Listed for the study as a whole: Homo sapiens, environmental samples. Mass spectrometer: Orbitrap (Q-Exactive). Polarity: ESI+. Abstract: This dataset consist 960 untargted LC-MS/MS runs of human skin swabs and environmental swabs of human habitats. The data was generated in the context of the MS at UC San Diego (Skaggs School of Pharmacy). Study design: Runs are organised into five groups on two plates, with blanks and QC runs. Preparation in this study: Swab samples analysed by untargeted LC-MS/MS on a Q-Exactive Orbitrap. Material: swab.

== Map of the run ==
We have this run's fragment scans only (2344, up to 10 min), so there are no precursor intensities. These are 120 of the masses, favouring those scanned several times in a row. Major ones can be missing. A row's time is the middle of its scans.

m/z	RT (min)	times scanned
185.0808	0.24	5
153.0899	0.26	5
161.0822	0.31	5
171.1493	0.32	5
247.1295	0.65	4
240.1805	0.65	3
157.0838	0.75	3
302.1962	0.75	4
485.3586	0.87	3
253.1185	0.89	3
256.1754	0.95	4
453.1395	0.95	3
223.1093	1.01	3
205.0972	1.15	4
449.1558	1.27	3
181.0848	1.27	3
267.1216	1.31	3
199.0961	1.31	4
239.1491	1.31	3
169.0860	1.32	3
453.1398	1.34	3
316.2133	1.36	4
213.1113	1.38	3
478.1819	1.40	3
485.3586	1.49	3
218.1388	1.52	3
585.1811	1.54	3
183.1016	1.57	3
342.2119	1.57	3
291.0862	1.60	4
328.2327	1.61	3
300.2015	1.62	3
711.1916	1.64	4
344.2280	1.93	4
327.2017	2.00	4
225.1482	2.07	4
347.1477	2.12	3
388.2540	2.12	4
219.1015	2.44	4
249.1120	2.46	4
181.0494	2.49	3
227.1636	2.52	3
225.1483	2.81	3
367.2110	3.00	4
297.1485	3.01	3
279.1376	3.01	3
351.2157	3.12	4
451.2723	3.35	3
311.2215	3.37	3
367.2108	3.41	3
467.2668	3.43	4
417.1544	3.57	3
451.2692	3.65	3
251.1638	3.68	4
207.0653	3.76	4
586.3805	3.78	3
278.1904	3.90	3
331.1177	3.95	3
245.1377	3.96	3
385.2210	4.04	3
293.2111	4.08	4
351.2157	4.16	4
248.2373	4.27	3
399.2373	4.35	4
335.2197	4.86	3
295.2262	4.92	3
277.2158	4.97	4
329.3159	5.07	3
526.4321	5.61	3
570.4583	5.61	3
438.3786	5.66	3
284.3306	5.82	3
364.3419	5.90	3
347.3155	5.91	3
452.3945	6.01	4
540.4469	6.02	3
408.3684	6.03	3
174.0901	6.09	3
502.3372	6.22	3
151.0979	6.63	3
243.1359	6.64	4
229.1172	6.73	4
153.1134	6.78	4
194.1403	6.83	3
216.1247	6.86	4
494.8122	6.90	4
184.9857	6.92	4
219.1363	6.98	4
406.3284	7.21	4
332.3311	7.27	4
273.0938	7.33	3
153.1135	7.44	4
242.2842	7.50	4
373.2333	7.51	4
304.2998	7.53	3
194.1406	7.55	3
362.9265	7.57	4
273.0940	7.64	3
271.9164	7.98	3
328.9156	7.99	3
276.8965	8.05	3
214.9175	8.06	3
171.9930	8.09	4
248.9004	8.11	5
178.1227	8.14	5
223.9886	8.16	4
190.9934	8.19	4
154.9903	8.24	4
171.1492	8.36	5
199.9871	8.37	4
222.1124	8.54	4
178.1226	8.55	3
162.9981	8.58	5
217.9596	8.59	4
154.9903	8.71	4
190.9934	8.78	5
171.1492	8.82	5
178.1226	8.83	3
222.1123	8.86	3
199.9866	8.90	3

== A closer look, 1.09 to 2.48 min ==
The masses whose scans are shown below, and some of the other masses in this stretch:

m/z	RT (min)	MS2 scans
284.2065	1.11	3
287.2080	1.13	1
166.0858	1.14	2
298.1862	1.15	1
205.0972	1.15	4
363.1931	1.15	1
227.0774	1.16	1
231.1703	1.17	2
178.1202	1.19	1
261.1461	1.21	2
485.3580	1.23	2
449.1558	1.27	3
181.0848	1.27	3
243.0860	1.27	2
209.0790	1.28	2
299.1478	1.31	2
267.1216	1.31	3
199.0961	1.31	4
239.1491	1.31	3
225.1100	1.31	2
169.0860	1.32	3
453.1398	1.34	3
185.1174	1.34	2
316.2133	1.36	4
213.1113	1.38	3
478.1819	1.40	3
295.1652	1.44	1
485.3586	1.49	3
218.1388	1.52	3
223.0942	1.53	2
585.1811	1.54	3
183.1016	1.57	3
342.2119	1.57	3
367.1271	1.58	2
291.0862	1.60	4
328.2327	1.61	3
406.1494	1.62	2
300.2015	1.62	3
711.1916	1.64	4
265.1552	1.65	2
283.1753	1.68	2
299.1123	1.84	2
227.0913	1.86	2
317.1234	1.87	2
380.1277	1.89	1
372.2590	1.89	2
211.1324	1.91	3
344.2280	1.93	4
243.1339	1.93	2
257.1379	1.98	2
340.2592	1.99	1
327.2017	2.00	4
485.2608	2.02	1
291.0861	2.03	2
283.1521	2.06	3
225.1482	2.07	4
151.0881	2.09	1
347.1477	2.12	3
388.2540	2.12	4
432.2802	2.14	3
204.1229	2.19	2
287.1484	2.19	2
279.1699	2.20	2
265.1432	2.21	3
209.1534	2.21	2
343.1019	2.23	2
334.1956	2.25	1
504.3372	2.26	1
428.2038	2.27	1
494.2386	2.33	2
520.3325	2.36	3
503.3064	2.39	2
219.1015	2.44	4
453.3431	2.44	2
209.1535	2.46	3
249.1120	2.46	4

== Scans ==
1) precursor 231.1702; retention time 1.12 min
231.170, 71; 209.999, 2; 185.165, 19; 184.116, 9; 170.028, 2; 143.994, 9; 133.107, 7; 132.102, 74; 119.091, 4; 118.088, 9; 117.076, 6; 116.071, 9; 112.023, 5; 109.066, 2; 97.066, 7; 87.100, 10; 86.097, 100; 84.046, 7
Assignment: Ion C11H23N2O3+, likely [M+H]+ of C11H22N2O3; structure open. A better scan would help confirm this. (p = 0.93).
Fragment ions: 86.097 = C5H12N+ loss of C6H11NO3; 116.071 = C5H10NO2+ loss of C6H13NO; 132.102 = C6H14NO2+ loss of C5H9NO; 185.165 = C10H21N2O+ loss of CH2O2; 231.170 = C11H23N2O3+ (precursor)
Chance of each structure for C11H22N2O3 [M+H]+: Valylleucine, CC(C)CC(NC(=O)C(N)C(C)C)C(=O)O: 0.07; ValylIsoleucine, CCC(C)C(NC(=O)C(N)C(C)C)C(=O)O: 0.06; Leucylvaline, CC(C)CC(N)C(=O)NC(C(=O)O)C(C)C: 0.05; CCCCNCC(=O)NC(C(=O)O)C(C)C: 0.03; 2-(5-aminopentanoylamino)-4-methylpentanoic acid, CC(C)CC(NC(=O)CCCCN)C(=O)O: 0.03; other: 0.76

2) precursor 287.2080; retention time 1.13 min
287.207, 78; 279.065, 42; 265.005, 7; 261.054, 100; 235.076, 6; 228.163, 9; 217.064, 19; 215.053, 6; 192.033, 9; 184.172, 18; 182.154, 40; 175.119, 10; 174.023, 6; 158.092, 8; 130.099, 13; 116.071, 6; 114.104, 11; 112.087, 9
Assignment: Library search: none. No confident formula. Low-mass fragments fit 158.092 C6H12N3O2+, 116.071 C5H10NO2+, 112.087 C5H10N3+.

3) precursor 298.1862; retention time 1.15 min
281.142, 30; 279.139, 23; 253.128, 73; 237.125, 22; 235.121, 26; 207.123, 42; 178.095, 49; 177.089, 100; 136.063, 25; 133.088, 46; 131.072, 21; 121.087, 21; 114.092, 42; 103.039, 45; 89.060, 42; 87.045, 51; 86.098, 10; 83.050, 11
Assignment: The ion is C12H28NO7+. A better scan would help confirm this.

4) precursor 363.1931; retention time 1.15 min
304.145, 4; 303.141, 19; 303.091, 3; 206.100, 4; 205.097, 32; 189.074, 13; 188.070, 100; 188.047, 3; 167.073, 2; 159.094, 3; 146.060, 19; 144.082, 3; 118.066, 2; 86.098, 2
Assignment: Ion formula probably C19H27N2O5+. (p = 0.73).
Fragment ions: 146.060 = C9H8NO+; 188.070 = C11H10NO2+ loss of C8H17NO3; 205.097 = C11H13N2O2+ loss of C8H14O3

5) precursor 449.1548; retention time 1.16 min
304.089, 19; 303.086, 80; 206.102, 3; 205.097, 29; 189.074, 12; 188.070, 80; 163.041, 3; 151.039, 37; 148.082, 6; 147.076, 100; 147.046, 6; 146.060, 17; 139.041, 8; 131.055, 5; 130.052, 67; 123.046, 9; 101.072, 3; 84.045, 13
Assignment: Ion C21H25N2O9+, likely [M+H]+ of C21H24N2O9; structure open. (p = 0.85).
Fragment ions: 84.045 = C4H6NO+; 130.052 = C8H6N2+•; 146.060 = C9H8NO+; 147.076 = C5H11N2O3+; 151.039 = C8H7O3+; 188.070 = C11H10NO2+; 205.097 = C11H13N2O2+; 303.086 = C16H15O6+ loss of C5H10N2O3
Chance of each structure for C21H24N2O9 [M+H]+: NC(=O)CCC(NCc1c(O)cc(O)c2c1OC(c1ccc(O)c(O)c1)C(O)C2)C(=O)O (in silico): 0.15; other: 0.85

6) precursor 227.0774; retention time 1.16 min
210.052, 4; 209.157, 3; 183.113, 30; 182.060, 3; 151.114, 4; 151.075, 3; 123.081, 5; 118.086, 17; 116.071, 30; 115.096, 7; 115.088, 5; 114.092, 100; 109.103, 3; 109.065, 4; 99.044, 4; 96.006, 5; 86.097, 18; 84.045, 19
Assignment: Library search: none. No confident formula. Low-mass fragments fit 123.081 C8H11O+, 118.086 C5H12NO2+, 116.071 C5H10NO2+, 84.045 C4H6NO+.

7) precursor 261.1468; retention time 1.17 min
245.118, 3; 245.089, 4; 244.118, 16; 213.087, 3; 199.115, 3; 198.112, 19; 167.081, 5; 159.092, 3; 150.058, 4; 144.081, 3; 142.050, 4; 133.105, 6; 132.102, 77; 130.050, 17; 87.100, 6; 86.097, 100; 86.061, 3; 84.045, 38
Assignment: [M+H]+ of C11H20N2O5; a weak lead is gamma-Glutamylleucine, CC(C)CC(NC(=O)CCC(N)C(=O)O)C(=O)O or something close to it. (p = 0.67).
Fragment ions: 84.045 = C4H6NO+ loss of C7H15NO4; 86.097 = C5H12N+ loss of C6H9NO5; 130.050 = C5H8NO3+ loss of C6H13NO2; 132.102 = C6H14NO2+ loss of C5H7NO3; 142.050 = C6H8NO3+ loss of C5H13NO2; 167.081 = C8H11N2O2+; 198.112 = C10H16NO3+ loss of CH5NO2; 244.118 = C11H18NO5+ loss of NH3
Chance of each structure for C11H20N2O5 [M+H]+: gamma-Glutamylleucine, CC(C)CC(NC(=O)CCC(N)C(=O)O)C(=O)O: 0.38; gamma-Glu-Ile, CCC(C)C(NC(=O)CCC(N)C(=O)O)C(=O)O: 0.11; 2-[[(4S)-4-amino-4-carboxybutanoyl]amino]hexanoic acid, CCCCC(NC(=O)CCC(N)C(=O)O)C(=O)O: 0.03; other: 0.48

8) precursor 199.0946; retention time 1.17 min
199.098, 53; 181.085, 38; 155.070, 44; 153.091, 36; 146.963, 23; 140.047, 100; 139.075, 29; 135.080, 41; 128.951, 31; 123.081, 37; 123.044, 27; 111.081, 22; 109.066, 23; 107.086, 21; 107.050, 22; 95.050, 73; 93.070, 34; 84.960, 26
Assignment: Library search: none. No confident formula. Low-mass fragments fit 155.070 C8H11O3+, 135.080 C9H11O+, 123.044 C7H7O2+.

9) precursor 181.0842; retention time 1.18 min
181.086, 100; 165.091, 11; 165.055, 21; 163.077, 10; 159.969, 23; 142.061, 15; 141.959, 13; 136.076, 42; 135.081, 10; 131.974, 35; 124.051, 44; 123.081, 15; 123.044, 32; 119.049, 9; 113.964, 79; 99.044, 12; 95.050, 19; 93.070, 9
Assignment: Ion C10H13O3+, likely [M+H]+ of C10H12O3; structure open.

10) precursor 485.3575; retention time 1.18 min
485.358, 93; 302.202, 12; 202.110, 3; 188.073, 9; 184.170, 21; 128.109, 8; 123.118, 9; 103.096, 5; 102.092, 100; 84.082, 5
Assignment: [M+H]+ of C26H48N2O6; a weak lead is CC1(C)CC(OC(=O)CCC(=O)OC2CC(C)(C)N(CCO)C(C)(C)C2)CC(C)(C)N1CCO or something close to it. A better scan would help confirm this. (p = 0.50).
Fragment ions: 102.092 = C5H12NO+; 184.170 = C11H22NO+; 485.358 = C26H49N2O6+ (precursor)
Chance of each structure for C26H48N2O6 [M+H]+: CC1(C)CC(OC(=O)CCC(=O)OC2CC(C)(C)N(CCO)C(C)(C)C2)CC(C)(C)N1CCO: 0.32; CCON1C(C)(C)CC(OC(=O)CCC(=O)OC2CC(C)(C)N(OCC)C(C)(C)C2)CC1(C)C: 0.03; CC1(C)CC(O)CC(C)(C)N1CCOC(=O)CCC(=O)OC1CC(C)(C)N(CCO)C(C)(C)C1 (in silico): 0.03; other: 0.62

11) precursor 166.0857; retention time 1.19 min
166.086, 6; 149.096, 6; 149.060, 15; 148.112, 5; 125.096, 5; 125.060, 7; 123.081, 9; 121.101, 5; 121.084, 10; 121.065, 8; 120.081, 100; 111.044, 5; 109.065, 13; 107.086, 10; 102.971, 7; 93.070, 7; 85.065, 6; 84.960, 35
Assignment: Ion C9H12NO2+, likely [M+H]+ of C9H11NO2; structure open. (p = 0.86).
Fragment ions: 85.065 = C5H9O+ loss of C4H3NO; 93.070 = C7H9+ loss of C2H3NO2; 107.086 = C8H11+ loss of CHNO2; 109.065 = C7H9O+ loss of C2H3NO; 111.044 = C6H7O2+ loss of C3H5N; 120.081 = C8H10N+ loss of CH2O2; 121.065 = C8H9O+ loss of CH3NO; 123.081 = C8H11O+ loss of HNCO; 125.060 = C7H9O2+ loss of C2H3N; 149.060 = C9H9O2+ loss of NH3; 166.086 = C9H12NO2+ (precursor)

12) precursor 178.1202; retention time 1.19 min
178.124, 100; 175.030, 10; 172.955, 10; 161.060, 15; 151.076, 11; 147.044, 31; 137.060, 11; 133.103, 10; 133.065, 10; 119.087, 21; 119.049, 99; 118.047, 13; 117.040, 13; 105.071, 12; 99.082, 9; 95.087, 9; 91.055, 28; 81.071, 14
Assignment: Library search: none. No confident formula. Low-mass fragments fit 81.071 C6H9+.

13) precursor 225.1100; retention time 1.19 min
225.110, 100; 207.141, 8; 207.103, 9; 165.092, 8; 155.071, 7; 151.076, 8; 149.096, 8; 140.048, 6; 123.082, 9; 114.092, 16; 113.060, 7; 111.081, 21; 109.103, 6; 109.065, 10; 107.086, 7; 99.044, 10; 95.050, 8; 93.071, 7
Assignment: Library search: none. No confident formula. Low-mass fragments fit 155.071 C8H11O3+, 151.076 C9H11O2+, 114.092 C6H12NO+, 113.060 C6H9O2+, 111.081 C7H11O+, 99.044 C5H7O2+.

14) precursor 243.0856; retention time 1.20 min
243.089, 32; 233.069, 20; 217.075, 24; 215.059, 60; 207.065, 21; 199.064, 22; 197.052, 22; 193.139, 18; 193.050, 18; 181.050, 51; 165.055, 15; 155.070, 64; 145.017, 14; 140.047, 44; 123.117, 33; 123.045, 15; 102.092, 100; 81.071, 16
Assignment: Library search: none. No confident formula. Neutral losses: 2 H2O to 207.065. Low-mass fragments fit 155.070 C8H11O3+, 123.045 C7H7O2+.

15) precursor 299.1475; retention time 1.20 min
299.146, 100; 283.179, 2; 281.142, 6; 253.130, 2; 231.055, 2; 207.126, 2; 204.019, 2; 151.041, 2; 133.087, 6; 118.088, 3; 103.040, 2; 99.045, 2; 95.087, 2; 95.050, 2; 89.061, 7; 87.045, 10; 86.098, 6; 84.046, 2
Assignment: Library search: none. No confident formula. Low-mass fragments fit 87.045 C4H7O2+.

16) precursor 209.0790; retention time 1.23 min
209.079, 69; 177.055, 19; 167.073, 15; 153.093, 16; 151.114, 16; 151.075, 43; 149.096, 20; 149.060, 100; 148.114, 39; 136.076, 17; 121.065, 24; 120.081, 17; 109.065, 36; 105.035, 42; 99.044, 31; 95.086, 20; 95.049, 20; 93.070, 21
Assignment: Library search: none. No confident formula. Low-mass fragments fit 149.096 C10H13O+, 136.076 C8H10NO+, 109.065 C7H9O+, 99.044 C5H7O2+, 95.086 C7H11+, 95.049 C6H7O+, 93.070 C7H9+.

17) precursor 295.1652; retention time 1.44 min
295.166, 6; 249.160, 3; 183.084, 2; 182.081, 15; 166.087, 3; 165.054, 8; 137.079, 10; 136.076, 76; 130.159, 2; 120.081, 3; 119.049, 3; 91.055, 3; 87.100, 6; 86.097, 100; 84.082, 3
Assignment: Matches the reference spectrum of Ile-Tyr. Formula C15H22N2O4, ion [M+H]+, structure CCC(C)C(N)C(=O)NC(Cc1ccc(O)cc1)C(=O)O. Regioisomers cannot be ruled out by MS2.
Fragment ions: 84.082 = C5H10N+; 86.097 = C5H12N+; 91.055 = C7H7+; 119.049 = C8H7O+ loss of C7H16N2O3; 120.081 = C8H10N+ loss of C7H13NO4; 136.076 = C8H10NO+ loss of C7H13NO3; 165.054 = C9H9O3+ loss of C6H14N2O; 182.081 = C9H12NO3+ loss of C6H11NO; 249.160 = C14H21N2O2+ loss of CH2O2; 295.166 = C15H23N2O4+ (precursor)

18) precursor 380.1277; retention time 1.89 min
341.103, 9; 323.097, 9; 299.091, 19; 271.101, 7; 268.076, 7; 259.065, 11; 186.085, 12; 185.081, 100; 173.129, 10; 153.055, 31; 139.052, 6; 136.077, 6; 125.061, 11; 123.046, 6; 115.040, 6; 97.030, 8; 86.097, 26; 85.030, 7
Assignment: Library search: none. No confident formula. Low-mass fragments fit 173.129 C8H17N2O2+, 153.055 C8H9O3+, 86.097 C5H12N+.

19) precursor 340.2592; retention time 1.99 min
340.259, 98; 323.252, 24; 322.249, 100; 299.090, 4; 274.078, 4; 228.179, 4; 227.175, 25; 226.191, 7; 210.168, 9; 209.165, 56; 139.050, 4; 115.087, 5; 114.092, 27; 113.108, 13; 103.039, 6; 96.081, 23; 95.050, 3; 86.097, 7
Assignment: Ion C18H34N3O3+, likely [M+H]+ of C18H33N3O3; structure open. (p = 0.88).
Fragment ions: 86.097 = C5H12N+; 96.081 = C6H10N+; 103.039 = C4H7O3+; 113.108 = C6H13N2+; 114.092 = C6H12NO+; 115.087 = C5H11N2O+; 139.050 = C6H7N2O2+; 209.165 = C12H21N2O+ loss of C6H13NO2; 226.191 = C12H24N3O+ loss of C6H10O2; 227.175 = C12H23N2O2+ loss of C6H11NO; 322.249 = C18H32N3O2+ loss of H2O; 340.259 = C18H34N3O3+ (precursor)
Chance of each structure: O=C1CCCCCNC(=O)CCCCCNC(=O)CCCCCN1 as [M+H]+: 0.47; 6-[6-(6-aminohexanoylamino)hexanoylamino]hexanoic acid, NCCCCCC(=O)NCCCCCC(=O)NCCCCCC(=O)O as [M+H-H2O]+: 0.09; other: 0.44

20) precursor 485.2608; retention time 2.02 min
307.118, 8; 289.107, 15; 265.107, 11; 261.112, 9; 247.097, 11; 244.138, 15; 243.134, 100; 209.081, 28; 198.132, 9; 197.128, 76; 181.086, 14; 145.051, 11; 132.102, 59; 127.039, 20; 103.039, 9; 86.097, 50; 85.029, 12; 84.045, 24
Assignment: Ion formula probably C22H37N4O8+. (p = 0.90).
Fragment ions: 84.045 = C4H6NO+; 85.029 = C4H5O2+; 86.097 = C5H12N+; 103.039 = C4H7O3+; 127.039 = C6H7O3+; 132.102 = C6H14NO2+; 145.051 = C7H5N4+; 181.086 = C10H13O3+; 197.128 = C10H17N2O2+; 209.081 = C11H13O4+; 243.134 = C11H19N2O4+; 247.097 = C14H15O4+; 261.112 = C15H17O4+; 265.107 = C14H17O5+; 307.118 = C16H19O6+ loss of C6H18N4O2

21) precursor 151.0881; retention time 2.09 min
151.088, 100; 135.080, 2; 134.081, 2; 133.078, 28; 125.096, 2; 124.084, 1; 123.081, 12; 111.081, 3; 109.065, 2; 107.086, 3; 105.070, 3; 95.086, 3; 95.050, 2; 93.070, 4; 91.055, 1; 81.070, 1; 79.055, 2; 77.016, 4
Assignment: Ion formula probably C6H16O2P+. (p = 0.71)

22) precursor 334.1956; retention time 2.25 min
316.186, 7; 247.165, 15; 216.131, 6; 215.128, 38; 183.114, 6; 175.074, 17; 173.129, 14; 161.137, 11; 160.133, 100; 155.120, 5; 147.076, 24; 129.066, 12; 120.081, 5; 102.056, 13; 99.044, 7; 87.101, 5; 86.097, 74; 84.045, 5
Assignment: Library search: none. No confident formula. Low-mass fragments fit 173.129 C8H17N2O2+, 160.133 C8H18NO2+, 147.076 C5H11N2O3+, 129.066 C5H9N2O2+, 99.044 C5H7O2+, 86.097 C5H12N+.

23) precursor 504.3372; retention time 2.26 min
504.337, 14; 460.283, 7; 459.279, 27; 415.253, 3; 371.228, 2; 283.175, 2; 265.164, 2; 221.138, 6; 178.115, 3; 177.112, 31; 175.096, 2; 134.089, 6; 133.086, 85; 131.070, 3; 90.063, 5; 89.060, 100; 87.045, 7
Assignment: Tentatively CCOCCOCCOCCOCCOCCOCCOCCOCCOCCOCCO (C22H46O11, [M+NH4]+). (p = 0.64).
Fragment ions: 87.045 = C4H7O2+; 89.060 = C4H9O2+; 133.086 = C6H13O3+; 177.112 = C8H17O4+; 221.138 = C10H21O5+; 459.279 = C20H43O11+ loss of C2H7N; 504.337 = C22H50NO11+ (precursor)
Chance of each structure for C22H46O11 [M+NH4]+: CCOCCOCCOCCOCCOCCOCCOCCOCCOCCOCCO: 0.64; OCCOCCOCCOCCOCCCCOCCOCCOCCOCCOCCO: 0.03; other: 0.33

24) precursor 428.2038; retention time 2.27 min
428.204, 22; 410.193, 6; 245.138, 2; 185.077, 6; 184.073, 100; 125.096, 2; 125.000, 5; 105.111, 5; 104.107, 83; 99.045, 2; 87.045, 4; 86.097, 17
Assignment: Probably LPC 9:1;O2, C17H34NO9P, as [M+H]+. (p = 0.77).
Fragment ions: 86.097 = C5H12N+; 87.045 = C4H7O2+; 104.107 = C5H14NO+; 125.000 = C2H6O4P+; 184.073 = C5H15NO4P+; 410.193 = C17H33NO8P+ loss of H2O; 428.204 = C17H35NO9P+ (precursor)

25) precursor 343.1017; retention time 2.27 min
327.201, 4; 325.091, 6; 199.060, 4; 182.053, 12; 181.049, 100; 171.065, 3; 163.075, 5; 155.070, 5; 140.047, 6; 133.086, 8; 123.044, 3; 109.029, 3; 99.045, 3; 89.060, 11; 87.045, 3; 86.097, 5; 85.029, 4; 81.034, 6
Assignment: [M+H-H2O]+ of C15H20O10; a weak lead is COc1cc(C(=O)OCC2OC(O)C(O)C(O)C2O)cc(OC)c1O or something close to it. (p = 0.51).
Fragment ions: 81.034 = C5H5O+; 89.060 = C4H9O2+; 133.086 = C6H13O3+; 155.070 = C8H11O3+ loss of C7H8O6; 163.075 = C10H11O2+ loss of C5H8O7; 181.049 = C9H9O4+ loss of C6H10O5; 325.091 = C15H17O8+ loss of H2O
Chance of each structure for C15H20O10 [M+H-H2O]+: COc1cc(C(=O)OCC2OC(O)C(O)C(O)C2O)cc(OC)c1O: 0.38; Benzoic acid + 1O, 2MeO, O-Hex, COc1cc(C(=O)OC2OC(CO)C(O)C(O)C2O)cc(OC)c1O: 0.09; other: 0.53

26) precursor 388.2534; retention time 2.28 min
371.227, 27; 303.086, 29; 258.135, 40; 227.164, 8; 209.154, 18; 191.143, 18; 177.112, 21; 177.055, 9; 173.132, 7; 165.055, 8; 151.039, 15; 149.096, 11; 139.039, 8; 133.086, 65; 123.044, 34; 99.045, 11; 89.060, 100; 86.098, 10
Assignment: Tentatively Octaethylene glycol, OCCOCCOCCOCCOCCOCCOCCOCCO (C16H34O9, [M+NH4]+). (p = 0.61).
Fragment ions: 89.060 = C4H9O2+; 99.045 = C5H7O2+; 123.044 = C7H7O2+; 133.086 = C6H13O3+; 139.039 = C7H7O3+; 149.096 = C10H13O+; 151.039 = C8H7O3+; 165.055 = C9H9O3+; 173.132 = C13H17+; 177.055 = C10H9O3+; 177.112 = C8H17O4+; 191.143 = C13H19O+; 209.154 = C13H21O2+; 227.164 = C13H23O3+; 371.227 = C16H35O9+ loss of NH3
Chance of each structure for C16H34O9 [M+NH4]+: Octaethylene glycol, OCCOCCOCCOCCOCCOCCOCCOCCO: 0.61; other: 0.39

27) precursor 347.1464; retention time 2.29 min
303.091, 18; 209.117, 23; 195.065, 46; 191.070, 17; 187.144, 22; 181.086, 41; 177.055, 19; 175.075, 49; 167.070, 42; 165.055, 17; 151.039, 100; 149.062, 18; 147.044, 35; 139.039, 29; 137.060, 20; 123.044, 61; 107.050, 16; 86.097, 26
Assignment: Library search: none. No confident formula. Low-mass fragments fit 139.039 C7H7O3+, 123.044 C7H7O2+, 107.050 C7H7O+, 86.097 C5H12N+.

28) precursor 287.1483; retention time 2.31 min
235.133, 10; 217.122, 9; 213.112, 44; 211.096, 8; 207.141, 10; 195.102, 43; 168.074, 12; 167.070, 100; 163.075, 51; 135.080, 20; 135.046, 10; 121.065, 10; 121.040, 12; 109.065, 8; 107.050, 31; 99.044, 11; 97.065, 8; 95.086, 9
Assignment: Ion C14H23O6+, likely [M+H]+ of C14H22O6; structure open. (p = 0.84).
Fragment ions: 95.086 = C7H11+ loss of C7H12O6; 97.065 = C6H9O+ loss of C8H14O5; 99.044 = C5H7O2+ loss of C9H16O4; 107.050 = C7H7O+ loss of C7H16O5; 109.065 = C7H9O+ loss of C7H14O5; 121.065 = C8H9O+ loss of C6H14O5; 135.080 = C9H11O+ loss of C5H12O5; 167.070 = C9H11O3+ loss of C5H12O3; 195.102 = C11H15O3+ loss of C3H8O3; 211.096 = C11H15O4+ loss of C3H8O2; 213.112 = C11H17O4+ loss of C3H6O2
Chance of each structure for C14H22O6 [M+H]+: COc1cc(CCCO)cc(OC)c1OC(CO)CO: 0.13; other: 0.87

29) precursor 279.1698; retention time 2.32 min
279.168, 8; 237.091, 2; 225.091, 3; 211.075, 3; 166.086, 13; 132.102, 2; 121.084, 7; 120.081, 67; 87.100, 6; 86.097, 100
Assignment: [M+H]+ of C15H22N2O3; a weak lead is H-Leu-Phe-OH, CC(C)CC(N)C(=O)NC(Cc1ccccc1)C(=O)O or something close to it. (p = 0.52).
Fragment ions: 86.097 = C5H12N+ loss of C10H11NO3; 120.081 = C8H10N+ loss of C7H13NO3; 166.086 = C9H12NO2+ loss of C6H11NO; 279.168 = C15H23N2O3+ (precursor)

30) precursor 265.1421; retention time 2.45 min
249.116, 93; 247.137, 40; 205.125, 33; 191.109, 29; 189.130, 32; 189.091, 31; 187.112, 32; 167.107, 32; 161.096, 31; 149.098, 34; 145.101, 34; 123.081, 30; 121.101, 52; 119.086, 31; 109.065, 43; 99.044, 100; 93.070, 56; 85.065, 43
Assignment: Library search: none. No confident formula. Low-mass fragments fit 145.101 C11H13+, 123.081 C8H11O+, 121.101 C9H13+, 119.086 C9H11+, 109.065 C7H9O+, 99.044 C5H7O2+, 93.070 C7H9+, 85.065 C5H9O+.

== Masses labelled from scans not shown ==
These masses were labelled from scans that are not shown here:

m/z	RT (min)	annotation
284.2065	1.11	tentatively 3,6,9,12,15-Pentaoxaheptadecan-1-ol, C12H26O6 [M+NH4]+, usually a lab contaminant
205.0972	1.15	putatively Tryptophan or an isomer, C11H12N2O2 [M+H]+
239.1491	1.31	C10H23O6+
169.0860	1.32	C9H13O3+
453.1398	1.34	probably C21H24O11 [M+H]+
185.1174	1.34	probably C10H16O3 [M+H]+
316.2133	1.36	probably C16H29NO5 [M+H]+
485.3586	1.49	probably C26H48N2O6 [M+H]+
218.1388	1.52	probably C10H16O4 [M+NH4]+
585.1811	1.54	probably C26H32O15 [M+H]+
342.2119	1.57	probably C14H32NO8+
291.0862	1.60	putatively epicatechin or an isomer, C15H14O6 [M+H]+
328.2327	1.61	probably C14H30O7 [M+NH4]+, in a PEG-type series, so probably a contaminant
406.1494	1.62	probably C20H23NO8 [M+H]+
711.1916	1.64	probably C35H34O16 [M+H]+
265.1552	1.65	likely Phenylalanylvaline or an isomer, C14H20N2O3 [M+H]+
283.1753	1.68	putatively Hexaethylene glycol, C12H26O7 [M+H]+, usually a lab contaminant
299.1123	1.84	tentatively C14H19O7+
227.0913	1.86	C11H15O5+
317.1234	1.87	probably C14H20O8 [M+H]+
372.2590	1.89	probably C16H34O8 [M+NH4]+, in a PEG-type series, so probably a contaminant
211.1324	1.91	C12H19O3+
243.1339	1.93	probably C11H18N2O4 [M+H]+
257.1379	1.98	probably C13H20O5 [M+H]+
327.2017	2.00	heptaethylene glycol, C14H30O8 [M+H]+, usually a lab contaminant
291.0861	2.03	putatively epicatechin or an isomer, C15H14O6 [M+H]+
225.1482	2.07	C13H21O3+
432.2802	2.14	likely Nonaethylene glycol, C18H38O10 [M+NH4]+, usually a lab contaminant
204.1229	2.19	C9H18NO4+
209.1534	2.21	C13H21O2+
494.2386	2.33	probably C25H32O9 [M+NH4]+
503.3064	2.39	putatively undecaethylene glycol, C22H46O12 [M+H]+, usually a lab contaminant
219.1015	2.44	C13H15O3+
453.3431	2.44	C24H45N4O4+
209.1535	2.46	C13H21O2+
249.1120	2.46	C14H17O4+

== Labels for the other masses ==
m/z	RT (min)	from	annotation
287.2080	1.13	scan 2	unassigned
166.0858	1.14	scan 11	probably C9H11NO2 [M+H]+
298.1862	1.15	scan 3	probably C12H28NO7+
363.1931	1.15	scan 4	tentatively C19H27N2O5+
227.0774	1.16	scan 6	unassigned
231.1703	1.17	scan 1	probably C11H22N2O3 [M+H]+
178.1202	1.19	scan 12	unassigned
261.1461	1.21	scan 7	tentatively gamma-Glutamylleucine or an isomer, C11H20N2O5 [M+H]+
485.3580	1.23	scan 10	tentatively CC1(C)CC(OC(=O)CCC(=O)OC2CC(C)(C)N(CCO)C(C)(C)C2)CC(C)(C)N1CCO or an isomer, C26H48N2O6 [M+H]+, usually a lab contaminant
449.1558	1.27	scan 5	probably C21H24N2O9 [M+H]+
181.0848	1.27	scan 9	probably C10H12O3 [M+H]+
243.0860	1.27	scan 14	unassigned
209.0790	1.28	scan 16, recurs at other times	unassigned (perhaps background, or a peak's tail)
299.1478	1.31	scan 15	unassigned
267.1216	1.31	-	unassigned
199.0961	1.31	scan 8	unassigned
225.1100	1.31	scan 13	unassigned
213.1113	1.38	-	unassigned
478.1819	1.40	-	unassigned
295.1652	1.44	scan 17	putatively Ile-Tyr or an isomer, C15H22N2O4 [M+H]+
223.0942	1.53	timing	probably [M+Na]+ of the molecule that gives 218.1388 (C10H16O4)
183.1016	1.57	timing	probably [M+H-H2O]+ of the molecule that gives 218.1388 (C10H16O4)
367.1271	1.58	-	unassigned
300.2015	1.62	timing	probably [M+NH4]+ of the molecule that gives 283.1753 (putatively Hexaethylene glycol), usually a lab contaminant
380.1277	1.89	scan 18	unassigned
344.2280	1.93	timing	probably [M+NH4]+ of the molecule that gives 327.2017 (heptaethylene glycol), usually a lab contaminant
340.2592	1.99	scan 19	probably C18H33N3O3 [M+H]+
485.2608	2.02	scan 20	tentatively C22H37N4O8+
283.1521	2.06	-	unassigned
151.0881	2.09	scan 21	tentatively C6H16O2P+
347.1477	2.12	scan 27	unassigned
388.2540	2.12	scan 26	tentatively Octaethylene glycol, C16H34O9 [M+NH4]+, usually a lab contaminant
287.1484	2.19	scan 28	probably C14H22O6 [M+H]+
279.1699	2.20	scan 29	tentatively H-Leu-Phe-OH or an isomer, C15H22N2O3 [M+H]+
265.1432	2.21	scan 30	unassigned
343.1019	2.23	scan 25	tentatively COc1cc(C(=O)OCC2OC(O)C(O)C(O)C2O)cc(OC)c1O or an isomer, C15H20O10 [M+H-H2O]+
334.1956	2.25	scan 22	unassigned
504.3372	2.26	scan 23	tentatively CCOCCOCCOCCOCCOCCOCCOCCOCCOCCOCCO, C22H46O11 [M+NH4]+, usually a lab contaminant
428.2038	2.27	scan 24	likely LPC 9:1;O2, C17H34NO9P [M+H]+
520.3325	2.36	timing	probably [M+NH4]+ of the molecule that gives 503.3064 (putatively undecaethylene glycol), usually a lab contaminant

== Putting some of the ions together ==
- At 1.52 min, 3 masses probably come from one molecule, C10H16O4: 218.1388 [M+NH4]+, 223.0942 [M+Na]+ and 183.1016 [M+H-H2O]+.
- At 1.68 min, 2 masses probably come from one molecule, putatively Hexaethylene glycol (C12H26O7), usually a lab contaminant: 283.1753 [M+H]+ and 300.2015 [M+NH4]+.
- At 2.00 min, 2 masses probably come from one molecule, heptaethylene glycol (C14H30O8), usually a lab contaminant: 327.2017 [M+H]+ and 344.2280 [M+NH4]+.
- At 2.39 min, 2 masses probably come from one molecule, putatively undecaethylene glycol (C22H46O12), usually a lab contaminant: 503.3064 [M+H]+ and 520.3325 [M+NH4]+.